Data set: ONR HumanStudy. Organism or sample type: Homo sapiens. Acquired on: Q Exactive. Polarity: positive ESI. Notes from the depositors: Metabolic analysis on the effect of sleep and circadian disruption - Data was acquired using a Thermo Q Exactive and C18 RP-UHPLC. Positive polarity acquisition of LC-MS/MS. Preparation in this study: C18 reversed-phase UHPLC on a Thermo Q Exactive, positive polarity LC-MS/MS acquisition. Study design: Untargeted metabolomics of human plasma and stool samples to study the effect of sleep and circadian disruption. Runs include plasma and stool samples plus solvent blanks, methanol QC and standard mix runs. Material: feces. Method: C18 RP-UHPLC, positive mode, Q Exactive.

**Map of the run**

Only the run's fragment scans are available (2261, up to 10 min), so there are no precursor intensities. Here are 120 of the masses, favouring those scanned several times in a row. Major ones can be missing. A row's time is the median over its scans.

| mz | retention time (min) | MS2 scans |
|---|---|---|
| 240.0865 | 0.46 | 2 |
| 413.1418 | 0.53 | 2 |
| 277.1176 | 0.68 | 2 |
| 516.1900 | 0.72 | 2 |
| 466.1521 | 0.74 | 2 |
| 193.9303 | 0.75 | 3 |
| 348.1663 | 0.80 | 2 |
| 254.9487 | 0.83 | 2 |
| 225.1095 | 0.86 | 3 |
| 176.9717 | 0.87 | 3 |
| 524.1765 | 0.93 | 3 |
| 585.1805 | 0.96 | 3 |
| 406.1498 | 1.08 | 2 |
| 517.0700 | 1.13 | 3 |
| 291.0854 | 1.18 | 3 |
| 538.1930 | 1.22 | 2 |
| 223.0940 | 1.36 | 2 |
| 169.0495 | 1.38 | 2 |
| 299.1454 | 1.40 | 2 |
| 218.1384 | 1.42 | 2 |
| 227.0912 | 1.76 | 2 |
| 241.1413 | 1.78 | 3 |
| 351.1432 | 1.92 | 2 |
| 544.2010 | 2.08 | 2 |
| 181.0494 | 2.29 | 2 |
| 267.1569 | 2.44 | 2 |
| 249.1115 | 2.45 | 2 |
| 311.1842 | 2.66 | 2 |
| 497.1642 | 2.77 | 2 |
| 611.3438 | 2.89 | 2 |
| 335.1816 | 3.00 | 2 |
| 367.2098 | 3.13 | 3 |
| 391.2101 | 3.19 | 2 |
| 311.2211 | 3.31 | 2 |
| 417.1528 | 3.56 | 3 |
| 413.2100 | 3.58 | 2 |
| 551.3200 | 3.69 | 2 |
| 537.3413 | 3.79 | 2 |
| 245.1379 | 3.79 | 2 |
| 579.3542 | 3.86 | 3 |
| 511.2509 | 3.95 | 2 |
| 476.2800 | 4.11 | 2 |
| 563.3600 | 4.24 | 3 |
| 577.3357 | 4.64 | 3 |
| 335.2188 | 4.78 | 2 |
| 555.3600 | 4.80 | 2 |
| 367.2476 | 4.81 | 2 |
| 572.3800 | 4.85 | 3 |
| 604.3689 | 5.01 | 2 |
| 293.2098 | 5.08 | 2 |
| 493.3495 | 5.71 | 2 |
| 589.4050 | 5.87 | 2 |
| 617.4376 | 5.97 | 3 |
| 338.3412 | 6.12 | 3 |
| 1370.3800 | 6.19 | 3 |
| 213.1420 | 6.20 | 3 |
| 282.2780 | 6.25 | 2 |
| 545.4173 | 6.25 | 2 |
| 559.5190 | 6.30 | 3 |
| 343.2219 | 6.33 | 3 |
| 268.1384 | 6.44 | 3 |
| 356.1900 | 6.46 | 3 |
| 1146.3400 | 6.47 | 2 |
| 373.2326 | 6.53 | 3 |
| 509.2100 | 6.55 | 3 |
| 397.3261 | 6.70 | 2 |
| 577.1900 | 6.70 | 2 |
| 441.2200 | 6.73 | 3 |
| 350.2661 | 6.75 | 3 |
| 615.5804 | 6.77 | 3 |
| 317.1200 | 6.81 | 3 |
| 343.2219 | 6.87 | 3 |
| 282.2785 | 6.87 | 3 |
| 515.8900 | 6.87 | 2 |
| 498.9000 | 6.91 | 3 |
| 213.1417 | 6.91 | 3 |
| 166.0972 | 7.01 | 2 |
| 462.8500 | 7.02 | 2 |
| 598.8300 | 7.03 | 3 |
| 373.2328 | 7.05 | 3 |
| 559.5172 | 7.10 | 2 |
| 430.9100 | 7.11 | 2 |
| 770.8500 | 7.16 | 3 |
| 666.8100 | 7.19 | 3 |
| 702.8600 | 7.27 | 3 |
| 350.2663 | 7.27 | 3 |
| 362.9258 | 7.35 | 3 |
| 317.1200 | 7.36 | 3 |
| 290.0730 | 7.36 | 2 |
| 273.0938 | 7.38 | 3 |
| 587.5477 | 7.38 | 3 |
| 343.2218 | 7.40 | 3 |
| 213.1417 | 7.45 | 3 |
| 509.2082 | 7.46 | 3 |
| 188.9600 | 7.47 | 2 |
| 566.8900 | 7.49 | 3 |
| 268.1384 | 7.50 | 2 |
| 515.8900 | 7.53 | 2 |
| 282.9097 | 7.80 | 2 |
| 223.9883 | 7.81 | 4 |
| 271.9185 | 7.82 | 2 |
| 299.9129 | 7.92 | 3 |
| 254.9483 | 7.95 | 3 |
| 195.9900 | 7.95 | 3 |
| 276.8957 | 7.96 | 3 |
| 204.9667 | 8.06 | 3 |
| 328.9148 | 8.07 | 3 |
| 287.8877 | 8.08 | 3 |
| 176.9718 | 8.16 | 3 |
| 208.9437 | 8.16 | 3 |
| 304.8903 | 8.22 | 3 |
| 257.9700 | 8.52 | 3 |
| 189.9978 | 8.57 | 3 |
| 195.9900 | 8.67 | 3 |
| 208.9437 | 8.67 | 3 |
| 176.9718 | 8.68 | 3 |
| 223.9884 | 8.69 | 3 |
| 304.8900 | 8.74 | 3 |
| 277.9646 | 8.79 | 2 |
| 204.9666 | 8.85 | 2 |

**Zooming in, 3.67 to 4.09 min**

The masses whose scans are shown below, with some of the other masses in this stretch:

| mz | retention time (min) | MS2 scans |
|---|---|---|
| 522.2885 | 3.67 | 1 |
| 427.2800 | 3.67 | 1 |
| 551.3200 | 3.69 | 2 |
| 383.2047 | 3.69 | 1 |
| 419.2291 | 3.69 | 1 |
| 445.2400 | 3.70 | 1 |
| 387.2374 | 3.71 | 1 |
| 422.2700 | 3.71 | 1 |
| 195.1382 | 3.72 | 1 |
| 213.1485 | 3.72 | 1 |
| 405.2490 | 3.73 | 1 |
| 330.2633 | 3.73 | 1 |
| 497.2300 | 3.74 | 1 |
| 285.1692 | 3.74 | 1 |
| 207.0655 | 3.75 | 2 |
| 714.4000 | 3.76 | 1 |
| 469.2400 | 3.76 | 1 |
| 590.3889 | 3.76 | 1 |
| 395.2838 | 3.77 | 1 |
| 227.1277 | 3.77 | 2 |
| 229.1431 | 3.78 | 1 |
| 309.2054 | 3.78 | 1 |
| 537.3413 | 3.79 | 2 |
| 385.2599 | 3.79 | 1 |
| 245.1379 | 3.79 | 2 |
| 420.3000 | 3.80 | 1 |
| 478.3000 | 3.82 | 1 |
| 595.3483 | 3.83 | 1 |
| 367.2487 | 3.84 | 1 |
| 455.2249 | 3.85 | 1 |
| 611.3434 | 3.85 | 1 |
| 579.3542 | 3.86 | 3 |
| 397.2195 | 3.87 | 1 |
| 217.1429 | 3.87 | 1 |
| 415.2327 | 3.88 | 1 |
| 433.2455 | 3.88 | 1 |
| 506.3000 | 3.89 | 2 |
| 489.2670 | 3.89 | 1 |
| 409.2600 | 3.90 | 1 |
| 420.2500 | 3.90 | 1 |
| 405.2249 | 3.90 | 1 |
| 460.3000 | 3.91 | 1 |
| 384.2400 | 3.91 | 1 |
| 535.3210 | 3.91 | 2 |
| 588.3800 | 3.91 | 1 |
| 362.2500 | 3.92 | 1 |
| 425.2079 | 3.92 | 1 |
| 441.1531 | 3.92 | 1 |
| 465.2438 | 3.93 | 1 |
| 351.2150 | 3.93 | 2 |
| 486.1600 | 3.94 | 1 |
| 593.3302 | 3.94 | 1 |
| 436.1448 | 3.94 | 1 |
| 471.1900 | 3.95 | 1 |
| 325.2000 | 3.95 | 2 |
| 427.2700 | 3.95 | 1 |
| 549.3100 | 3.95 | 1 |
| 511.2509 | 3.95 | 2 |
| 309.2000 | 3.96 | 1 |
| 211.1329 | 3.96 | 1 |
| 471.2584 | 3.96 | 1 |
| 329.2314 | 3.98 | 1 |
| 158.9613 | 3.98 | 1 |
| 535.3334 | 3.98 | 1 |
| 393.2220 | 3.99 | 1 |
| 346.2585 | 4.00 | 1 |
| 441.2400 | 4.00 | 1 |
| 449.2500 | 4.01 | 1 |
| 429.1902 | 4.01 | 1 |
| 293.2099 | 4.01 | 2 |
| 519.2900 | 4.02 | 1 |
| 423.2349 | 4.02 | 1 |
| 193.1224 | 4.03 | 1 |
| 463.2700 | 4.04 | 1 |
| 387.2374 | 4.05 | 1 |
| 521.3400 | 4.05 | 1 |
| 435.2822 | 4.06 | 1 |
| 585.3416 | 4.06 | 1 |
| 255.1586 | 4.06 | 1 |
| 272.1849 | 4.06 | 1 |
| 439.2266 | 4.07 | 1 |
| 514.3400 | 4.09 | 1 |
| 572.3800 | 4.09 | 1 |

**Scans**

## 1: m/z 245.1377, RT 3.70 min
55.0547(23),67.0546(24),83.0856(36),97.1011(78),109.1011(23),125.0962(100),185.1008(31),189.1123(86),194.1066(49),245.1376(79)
Ion formula probably C12H21O5+. (p = 0.89).
Peak assignments:
55.0547 C4H7+
67.0546 C5H7+
83.0856 C6H11+
97.1011 C7H13+
109.1011 C8H13+
189.1123 C9H17O4+ (loss of C3H4O)
245.1376 C12H21O5+ (precursor)

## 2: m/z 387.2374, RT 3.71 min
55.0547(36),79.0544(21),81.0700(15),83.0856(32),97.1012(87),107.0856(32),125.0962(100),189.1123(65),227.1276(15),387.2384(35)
Composition C20H35O7+; not identified further. (p = 1.00).
Peak assignments:
55.0547 C4H7+
79.0544 C6H7+
81.0700 C6H9+
83.0856 C6H11+
97.1012 C7H13+
107.0856 C8H11+
189.1123 C9H17O4+
227.1276 C12H19O4+
387.2384 C20H35O7+ (precursor)

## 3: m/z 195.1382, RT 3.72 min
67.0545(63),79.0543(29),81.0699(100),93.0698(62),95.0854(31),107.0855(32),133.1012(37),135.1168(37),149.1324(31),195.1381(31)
Composition C12H19O2+; not identified further. (p = 0.92).
Peak assignments:
67.0545 C5H7+
79.0543 C6H7+
81.0699 C6H9+
93.0698 C7H9+
95.0854 C7H11+
107.0855 C8H11+ (loss of C4H8O2)
133.1012 C10H13+ (loss of C2H6O2)
135.1168 C10H15+ (loss of C2H4O2)
149.1324 C11H17+ (loss of CH2O2)
195.1381 C12H19O2+ (precursor)

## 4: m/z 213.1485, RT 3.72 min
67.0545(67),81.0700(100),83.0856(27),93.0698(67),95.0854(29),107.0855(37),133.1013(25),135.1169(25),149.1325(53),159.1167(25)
Composition C12H21O3+; not identified further. (p = 1.00).
Peak assignments:
67.0545 C5H7+
81.0700 C6H9+
83.0856 C6H11+
93.0698 C7H9+
95.0854 C7H11+
107.0855 C8H11+
133.1013 C10H13+
135.1169 C10H15+ (loss of C2H6O3)
149.1325 C11H17+ (loss of CH2O2 + H2O)
159.1167 C12H15+ (loss of 3 H2O)

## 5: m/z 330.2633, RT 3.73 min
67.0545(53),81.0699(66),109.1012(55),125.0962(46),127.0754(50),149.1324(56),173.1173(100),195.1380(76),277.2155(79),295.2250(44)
C18H36NO4+; most likely C18H32O4 as [M+NH4]+. No structure assigned. (p = 0.95).
Peak assignments:
67.0545 C5H7+
81.0699 C6H9+
109.1012 C8H13+
127.0754 C7H11O2+
149.1324 C11H17+
173.1173 C9H17O3+
277.2155 C18H29O2+ (loss of 2 H2O + NH3)
295.2250 C18H31O3+ (loss of H2O + NH3)

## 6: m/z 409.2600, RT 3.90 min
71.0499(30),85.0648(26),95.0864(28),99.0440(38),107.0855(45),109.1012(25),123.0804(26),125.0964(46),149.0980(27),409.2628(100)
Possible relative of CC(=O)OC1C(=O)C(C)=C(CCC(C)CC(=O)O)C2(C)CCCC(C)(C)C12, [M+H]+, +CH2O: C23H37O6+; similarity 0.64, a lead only. Formula candidates: C20H41O6S+, score 0.32; C23H37O6+, score 0.11. By mass alone: 109.1012 C8H13+, 107.0855 C8H11+, 95.0864 C7H11+, 71.0499 C4H7O+.

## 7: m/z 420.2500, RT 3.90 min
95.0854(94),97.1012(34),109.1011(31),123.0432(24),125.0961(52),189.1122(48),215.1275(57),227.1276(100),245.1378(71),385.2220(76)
By mass alone: 109.1011 C8H13+, 97.1012 C7H13+, 95.0854 C7H11+.

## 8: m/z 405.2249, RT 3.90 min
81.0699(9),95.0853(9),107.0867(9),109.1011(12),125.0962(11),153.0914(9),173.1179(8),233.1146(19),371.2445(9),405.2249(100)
By mass alone: 109.1011 C8H13+, 107.0867 C8H11+, 95.0853 C7H11+, 81.0699 C6H9+.

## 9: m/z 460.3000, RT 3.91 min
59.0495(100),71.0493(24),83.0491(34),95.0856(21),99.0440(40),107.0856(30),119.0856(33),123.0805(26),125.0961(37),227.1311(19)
By mass alone: 119.0856 C9H11+, 107.0856 C8H11+, 95.0856 C7H11+, 59.0495 C3H7O+.

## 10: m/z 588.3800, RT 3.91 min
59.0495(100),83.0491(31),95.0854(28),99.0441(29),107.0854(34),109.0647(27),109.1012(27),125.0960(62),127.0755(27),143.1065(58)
By mass alone: 109.1012 C8H13+, 107.0854 C8H11+, 95.0854 C7H11+, 59.0495 C3H7O+.

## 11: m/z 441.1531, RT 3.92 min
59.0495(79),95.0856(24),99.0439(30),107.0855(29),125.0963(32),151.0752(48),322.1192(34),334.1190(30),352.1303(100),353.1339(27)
Formula candidates: C24H25O8+, score 0.55. The first would be C24H24O8 as [M+H]+. Under C24H25O8+: fragment formulas: 151.0752 C9H11O2+, 107.0855 C8H11+, 99.0439 C5H7O2+, 95.0856 C7H11+, 59.0495 C3H7O+.

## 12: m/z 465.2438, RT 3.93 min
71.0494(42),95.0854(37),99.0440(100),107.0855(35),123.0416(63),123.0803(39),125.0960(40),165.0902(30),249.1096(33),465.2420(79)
Ion formula probably C23H38NaO8+. Another ion of the same compound would help confirm this. (p = 0.69).
Peak assignments:
71.0494 C4H7O+
95.0854 C7H11+
99.0440 C5H7O2+
107.0855 C8H11+
123.0416 C5H8NaO2+
123.0803 C8H11O+
165.0902 C10H13O2+
249.1096 C12H18NaO4+
465.2420 C23H38NaO8+ (precursor)

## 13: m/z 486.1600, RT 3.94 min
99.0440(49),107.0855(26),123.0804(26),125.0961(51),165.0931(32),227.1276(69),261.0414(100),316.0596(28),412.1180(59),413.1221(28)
By mass alone: 107.0855 C8H11+.

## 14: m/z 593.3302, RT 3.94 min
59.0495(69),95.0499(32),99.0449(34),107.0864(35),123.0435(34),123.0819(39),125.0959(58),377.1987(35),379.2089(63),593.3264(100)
By mass alone: 107.0864 C8H11+, 99.0449 C5H7O2+, 59.0495 C3H7O+.

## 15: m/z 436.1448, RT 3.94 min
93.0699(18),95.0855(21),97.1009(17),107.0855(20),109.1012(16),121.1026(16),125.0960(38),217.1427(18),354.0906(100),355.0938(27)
By mass alone: 109.1012 C8H13+, 107.0855 C8H11+, 97.1009 C7H13+, 95.0855 C7H11+, 93.0699 C7H9+.

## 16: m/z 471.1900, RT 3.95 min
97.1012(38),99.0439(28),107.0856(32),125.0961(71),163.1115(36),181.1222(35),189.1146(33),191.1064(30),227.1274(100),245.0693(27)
By mass alone: 107.0856 C8H11+, 97.1012 C7H13+.

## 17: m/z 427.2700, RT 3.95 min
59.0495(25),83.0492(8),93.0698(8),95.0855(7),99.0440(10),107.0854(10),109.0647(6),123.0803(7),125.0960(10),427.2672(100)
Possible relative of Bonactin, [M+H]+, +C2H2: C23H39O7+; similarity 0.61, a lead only. Formula candidates: C23H39O7+, score 0.32. By mass alone: 107.0854 C8H11+, 95.0855 C7H11+, 93.0698 C7H9+, 59.0495 C3H7O+.

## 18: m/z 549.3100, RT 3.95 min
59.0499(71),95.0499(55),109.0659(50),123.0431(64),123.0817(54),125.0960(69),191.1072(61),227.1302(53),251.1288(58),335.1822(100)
By mass alone: 123.0817 C8H11O+, 109.0659 C7H9O+, 59.0499 C3H7O+.

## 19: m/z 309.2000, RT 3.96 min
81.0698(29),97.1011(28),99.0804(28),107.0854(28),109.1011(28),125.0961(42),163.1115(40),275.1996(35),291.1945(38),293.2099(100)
By mass alone: 109.1011 C8H13+, 107.0854 C8H11+, 97.1011 C7H13+, 81.0698 C6H9+.

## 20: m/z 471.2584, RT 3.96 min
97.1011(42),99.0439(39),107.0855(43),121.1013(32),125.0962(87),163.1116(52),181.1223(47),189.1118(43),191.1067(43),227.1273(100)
Ion formula probably C24H39O9+. (p = 0.88).
Peak assignments:
97.1011 C7H13+
99.0439 C5H7O2+
107.0855 C8H11+
121.1013 C9H13+
163.1116 C11H15O+
181.1223 C11H17O2+
189.1118 C9H17O4+
191.1067 C12H15O2+
227.1273 C12H19O4+

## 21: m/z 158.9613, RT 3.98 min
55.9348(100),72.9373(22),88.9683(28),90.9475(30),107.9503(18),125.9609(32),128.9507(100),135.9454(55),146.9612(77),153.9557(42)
Reads as inorganic or metal-containing ion. (p = 0.80)

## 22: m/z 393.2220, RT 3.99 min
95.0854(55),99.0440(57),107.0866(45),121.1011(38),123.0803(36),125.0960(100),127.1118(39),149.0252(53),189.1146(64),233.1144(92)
Formula candidates: C17H33N2O8+, score 0.13. By mass alone: 121.1011 C9H13+, 107.0866 C8H11+, 95.0854 C7H11+.

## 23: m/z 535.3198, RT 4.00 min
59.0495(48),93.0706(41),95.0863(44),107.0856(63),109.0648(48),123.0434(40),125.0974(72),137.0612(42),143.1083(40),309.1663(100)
By mass alone: 107.0856 C8H11+, 95.0863 C7H11+, 93.0706 C7H9+, 59.0495 C3H7O+.

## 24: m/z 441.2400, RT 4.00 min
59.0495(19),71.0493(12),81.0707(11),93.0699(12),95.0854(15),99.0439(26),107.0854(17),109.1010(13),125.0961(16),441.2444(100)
Ion formula probably C25H38KO4+. This scan alone may not settle the call. (p = 0.76).
Peak assignments:
59.0495 C3H7O+
71.0493 C4H7O+
81.0707 C6H9+
93.0699 C7H9+
95.0854 C7H11+
99.0439 C5H7O2+
107.0854 C8H11+
109.1010 C8H13+
441.2444 C25H38KO4+ (precursor)

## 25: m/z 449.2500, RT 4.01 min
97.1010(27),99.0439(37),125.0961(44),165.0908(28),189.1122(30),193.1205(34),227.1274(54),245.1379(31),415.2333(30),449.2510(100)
C23H38NaO7+; most likely C23H38O7 as [M+Na]+. No structure assigned. This scan alone may not settle the call. (p = 0.71).
Peak assignments:
97.1010 C7H13+
99.0439 C5H7O2+
165.0908 C10H13O2+
189.1122 C9H17O4+
193.1205 C10H18NaO2+
227.1274 C12H19O4+
449.2510 C23H38NaO7+ (precursor)

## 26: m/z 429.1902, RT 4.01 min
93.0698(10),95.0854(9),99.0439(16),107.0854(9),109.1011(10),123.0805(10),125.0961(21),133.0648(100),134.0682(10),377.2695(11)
Composition C24H29O7+; not identified further. This scan alone may not settle the call. (p = 0.91).
Peak assignments:
93.0698 C7H9+
95.0854 C7H11+
99.0439 C5H7O2+
107.0854 C8H11+
109.1011 C8H13+
123.0805 C8H11O+
133.0648 C9H9O+

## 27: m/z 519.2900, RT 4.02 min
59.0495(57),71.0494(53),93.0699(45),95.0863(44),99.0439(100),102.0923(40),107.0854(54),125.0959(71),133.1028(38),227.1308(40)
Ion formula probably C27H44NaO8+. This scan alone may not settle the call. (p = 0.67).
Peak assignments:
59.0495 C3H7O+
71.0494 C4H7O+
93.0699 C7H9+
95.0863 C7H11+
99.0439 C5H7O2+
107.0854 C8H11+

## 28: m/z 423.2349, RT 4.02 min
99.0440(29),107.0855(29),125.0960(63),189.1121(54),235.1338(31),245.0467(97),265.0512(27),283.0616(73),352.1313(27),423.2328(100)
Ion formula probably C21H36NaO7+. (p = 0.63).
Peak assignments:
99.0440 C5H7O2+
107.0855 C8H11+
189.1121 C9H17O4+
235.1338 C14H19O3+
423.2328 C21H36NaO7+ (precursor)
Chance of each structure for C21H36O7 [M+Na]+:
0.05 CCC(CC1CCC(C(C)C(=O)OC)O1)OC(=O)C(C)C1CCC(CCO)O1 (in silico)
0.05 Bonactin, CCC(O)CC1CCC(C(C)C(=O)OC(C)CC2CCC(C(C)C(=O)O)O2)O1
0.90 not listed

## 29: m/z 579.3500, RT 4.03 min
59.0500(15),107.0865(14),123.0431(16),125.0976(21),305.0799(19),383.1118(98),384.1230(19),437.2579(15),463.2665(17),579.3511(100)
Ion formula probably C30H52NaO9+. Another ion of the same compound would help confirm this.

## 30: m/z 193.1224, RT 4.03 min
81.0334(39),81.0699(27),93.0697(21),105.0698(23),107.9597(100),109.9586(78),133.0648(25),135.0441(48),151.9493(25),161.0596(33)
Composition C12H17O2+; not identified further. Some main peaks are unassigned, so the spectrum may be mixed.

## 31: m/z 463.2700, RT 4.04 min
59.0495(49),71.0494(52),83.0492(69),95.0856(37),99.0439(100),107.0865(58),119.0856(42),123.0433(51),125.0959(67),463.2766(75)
Formula candidates: C26H39O7+, score 0.19. By mass alone: 119.0856 C9H11+, 107.0865 C8H11+, 95.0856 C7H11+, 59.0495 C3H7O+.

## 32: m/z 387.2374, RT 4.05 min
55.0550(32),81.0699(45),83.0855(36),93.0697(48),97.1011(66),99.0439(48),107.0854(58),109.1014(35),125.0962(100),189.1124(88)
Ion formula probably C20H35O7+. (p = 0.76).
Peak assignments:
55.0550 C4H7+
81.0699 C6H9+
83.0855 C6H11+
93.0697 C7H9+
97.1011 C7H13+
99.0439 C5H7O2+
107.0854 C8H11+
109.1014 C8H13+
189.1124 C9H17O4+

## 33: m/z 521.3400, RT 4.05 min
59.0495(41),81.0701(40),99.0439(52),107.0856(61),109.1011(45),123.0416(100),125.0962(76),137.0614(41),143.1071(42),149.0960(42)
By mass alone: 109.1011 C8H13+, 107.0856 C8H11+, 81.0701 C6H9+, 59.0495 C3H7O+.

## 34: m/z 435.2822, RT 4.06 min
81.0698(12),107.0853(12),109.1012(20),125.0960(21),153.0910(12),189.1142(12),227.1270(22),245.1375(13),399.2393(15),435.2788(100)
By mass alone: 109.1012 C8H13+, 107.0853 C8H11+, 81.0698 C6H9+.

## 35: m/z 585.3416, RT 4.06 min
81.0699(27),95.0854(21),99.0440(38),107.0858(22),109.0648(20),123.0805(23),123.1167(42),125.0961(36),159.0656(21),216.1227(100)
By mass alone: 123.1167 C9H15+, 107.0858 C8H11+, 95.0854 C7H11+, 81.0699 C6H9+.

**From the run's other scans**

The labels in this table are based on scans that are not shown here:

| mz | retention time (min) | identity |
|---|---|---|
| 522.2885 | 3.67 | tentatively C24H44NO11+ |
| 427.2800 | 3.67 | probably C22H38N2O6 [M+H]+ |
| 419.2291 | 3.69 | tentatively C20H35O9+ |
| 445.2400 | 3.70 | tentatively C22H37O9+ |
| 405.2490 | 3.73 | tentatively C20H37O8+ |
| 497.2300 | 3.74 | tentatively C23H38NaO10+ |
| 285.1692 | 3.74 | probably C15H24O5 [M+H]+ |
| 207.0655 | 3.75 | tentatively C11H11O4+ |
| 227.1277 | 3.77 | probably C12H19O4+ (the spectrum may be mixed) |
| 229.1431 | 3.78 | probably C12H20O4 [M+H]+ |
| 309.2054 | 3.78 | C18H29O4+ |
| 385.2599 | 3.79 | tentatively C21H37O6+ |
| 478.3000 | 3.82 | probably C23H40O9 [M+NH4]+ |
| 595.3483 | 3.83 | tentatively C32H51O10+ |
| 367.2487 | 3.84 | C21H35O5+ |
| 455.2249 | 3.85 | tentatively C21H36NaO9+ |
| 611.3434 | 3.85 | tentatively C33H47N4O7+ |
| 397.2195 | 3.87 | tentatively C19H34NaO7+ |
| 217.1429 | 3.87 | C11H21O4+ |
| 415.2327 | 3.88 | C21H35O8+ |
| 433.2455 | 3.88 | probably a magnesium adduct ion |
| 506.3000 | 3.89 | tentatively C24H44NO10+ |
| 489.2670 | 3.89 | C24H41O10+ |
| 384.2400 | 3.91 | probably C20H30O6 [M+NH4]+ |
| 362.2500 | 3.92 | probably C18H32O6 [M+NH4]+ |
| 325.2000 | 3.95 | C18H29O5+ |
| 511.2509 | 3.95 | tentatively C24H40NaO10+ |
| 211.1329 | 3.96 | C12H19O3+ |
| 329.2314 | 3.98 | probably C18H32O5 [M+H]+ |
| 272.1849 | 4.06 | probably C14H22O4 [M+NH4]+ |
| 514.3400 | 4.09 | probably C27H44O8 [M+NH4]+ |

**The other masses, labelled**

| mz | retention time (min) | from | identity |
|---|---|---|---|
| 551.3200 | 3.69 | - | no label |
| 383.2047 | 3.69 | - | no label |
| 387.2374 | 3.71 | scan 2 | C20H35O7+ |
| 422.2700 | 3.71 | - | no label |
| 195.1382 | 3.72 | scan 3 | C12H19O2+ |
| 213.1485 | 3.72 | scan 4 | C12H21O3+ |
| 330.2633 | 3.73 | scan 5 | probably C18H32O4 [M+NH4]+ |
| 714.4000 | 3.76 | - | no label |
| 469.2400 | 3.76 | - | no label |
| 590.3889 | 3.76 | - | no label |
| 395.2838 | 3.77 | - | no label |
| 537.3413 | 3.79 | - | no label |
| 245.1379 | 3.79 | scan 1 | tentatively C12H21O5+ |
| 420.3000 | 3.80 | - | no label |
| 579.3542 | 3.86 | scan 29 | tentatively C30H52NaO9+ |
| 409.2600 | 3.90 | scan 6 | no label |
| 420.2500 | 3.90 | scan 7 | no label |
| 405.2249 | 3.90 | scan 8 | no label |
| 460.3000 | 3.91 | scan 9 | no label |
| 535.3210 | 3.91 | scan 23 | no label |
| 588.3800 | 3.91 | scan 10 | no label |
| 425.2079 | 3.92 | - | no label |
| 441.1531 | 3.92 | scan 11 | no label |
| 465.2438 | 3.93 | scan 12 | tentatively C23H38NaO8+ |
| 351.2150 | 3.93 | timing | probably [M+Na]+ of the molecule that gives 329.2314 (C18H32O5) |
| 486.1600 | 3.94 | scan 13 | no label |
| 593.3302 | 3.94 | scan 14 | no label |
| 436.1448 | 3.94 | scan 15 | no label |
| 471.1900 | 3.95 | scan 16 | no label |
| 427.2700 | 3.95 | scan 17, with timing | probably [M+H]+ of the molecule that gives 449.2500 (C23H38O7) |
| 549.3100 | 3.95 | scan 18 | no label |
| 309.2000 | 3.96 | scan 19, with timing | probably [M+H-2H2O]+ of the molecule that gives 362.2500 (C18H32O6) |
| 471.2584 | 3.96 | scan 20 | tentatively C24H39O9+ |
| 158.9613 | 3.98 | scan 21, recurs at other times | probably an inorganic or metal-containing ion (perhaps background, or a peak's tail) |
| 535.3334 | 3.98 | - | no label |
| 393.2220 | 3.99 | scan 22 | no label |
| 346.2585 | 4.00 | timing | probably [M+NH4]+ of the molecule that gives 329.2314 (C18H32O5) |
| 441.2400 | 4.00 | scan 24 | tentatively C25H38KO4+ |
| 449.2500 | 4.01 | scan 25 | probably C23H38O7 [M+Na]+ |
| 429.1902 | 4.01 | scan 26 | probably C24H29O7+ |
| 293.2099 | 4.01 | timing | probably [M+H-2H2O]+ of the molecule that gives 329.2314 (C18H32O5) |
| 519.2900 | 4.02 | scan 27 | tentatively C27H44NaO8+ |
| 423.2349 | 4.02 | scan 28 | tentatively C21H36NaO7+ |
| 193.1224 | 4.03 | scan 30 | probably C12H17O2+ (the spectrum may be mixed) |
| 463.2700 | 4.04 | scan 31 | no label |
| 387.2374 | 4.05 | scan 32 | tentatively C20H35O7+ |
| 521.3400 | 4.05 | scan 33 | no label |
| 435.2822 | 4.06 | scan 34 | no label |
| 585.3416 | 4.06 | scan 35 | no label |
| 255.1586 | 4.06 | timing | probably [M+H]+ of the molecule that gives 272.1849 (C14H22O4) |
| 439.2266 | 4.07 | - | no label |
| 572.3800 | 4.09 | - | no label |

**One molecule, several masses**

- At 3.92 min, 2 masses probably come from one molecule, C18H32O6: 362.2500 [M+NH4]+ and 309.2000 [M+H-2H2O]+.
- At 3.98 min, 4 masses probably come from one molecule, C18H32O5: 329.2314 [M+H]+, 351.2150 [M+Na]+, 346.2585 [M+NH4]+ and 293.2099 [M+H-2H2O]+.
- At 4.01 min, 2 masses probably come from one molecule, C23H38O7: 449.2500 [M+Na]+ and 427.2700 [M+H]+.
- At 4.06 min, 2 masses probably come from one molecule, C14H22O4: 272.1849 [M+NH4]+ and 255.1586 [M+H]+.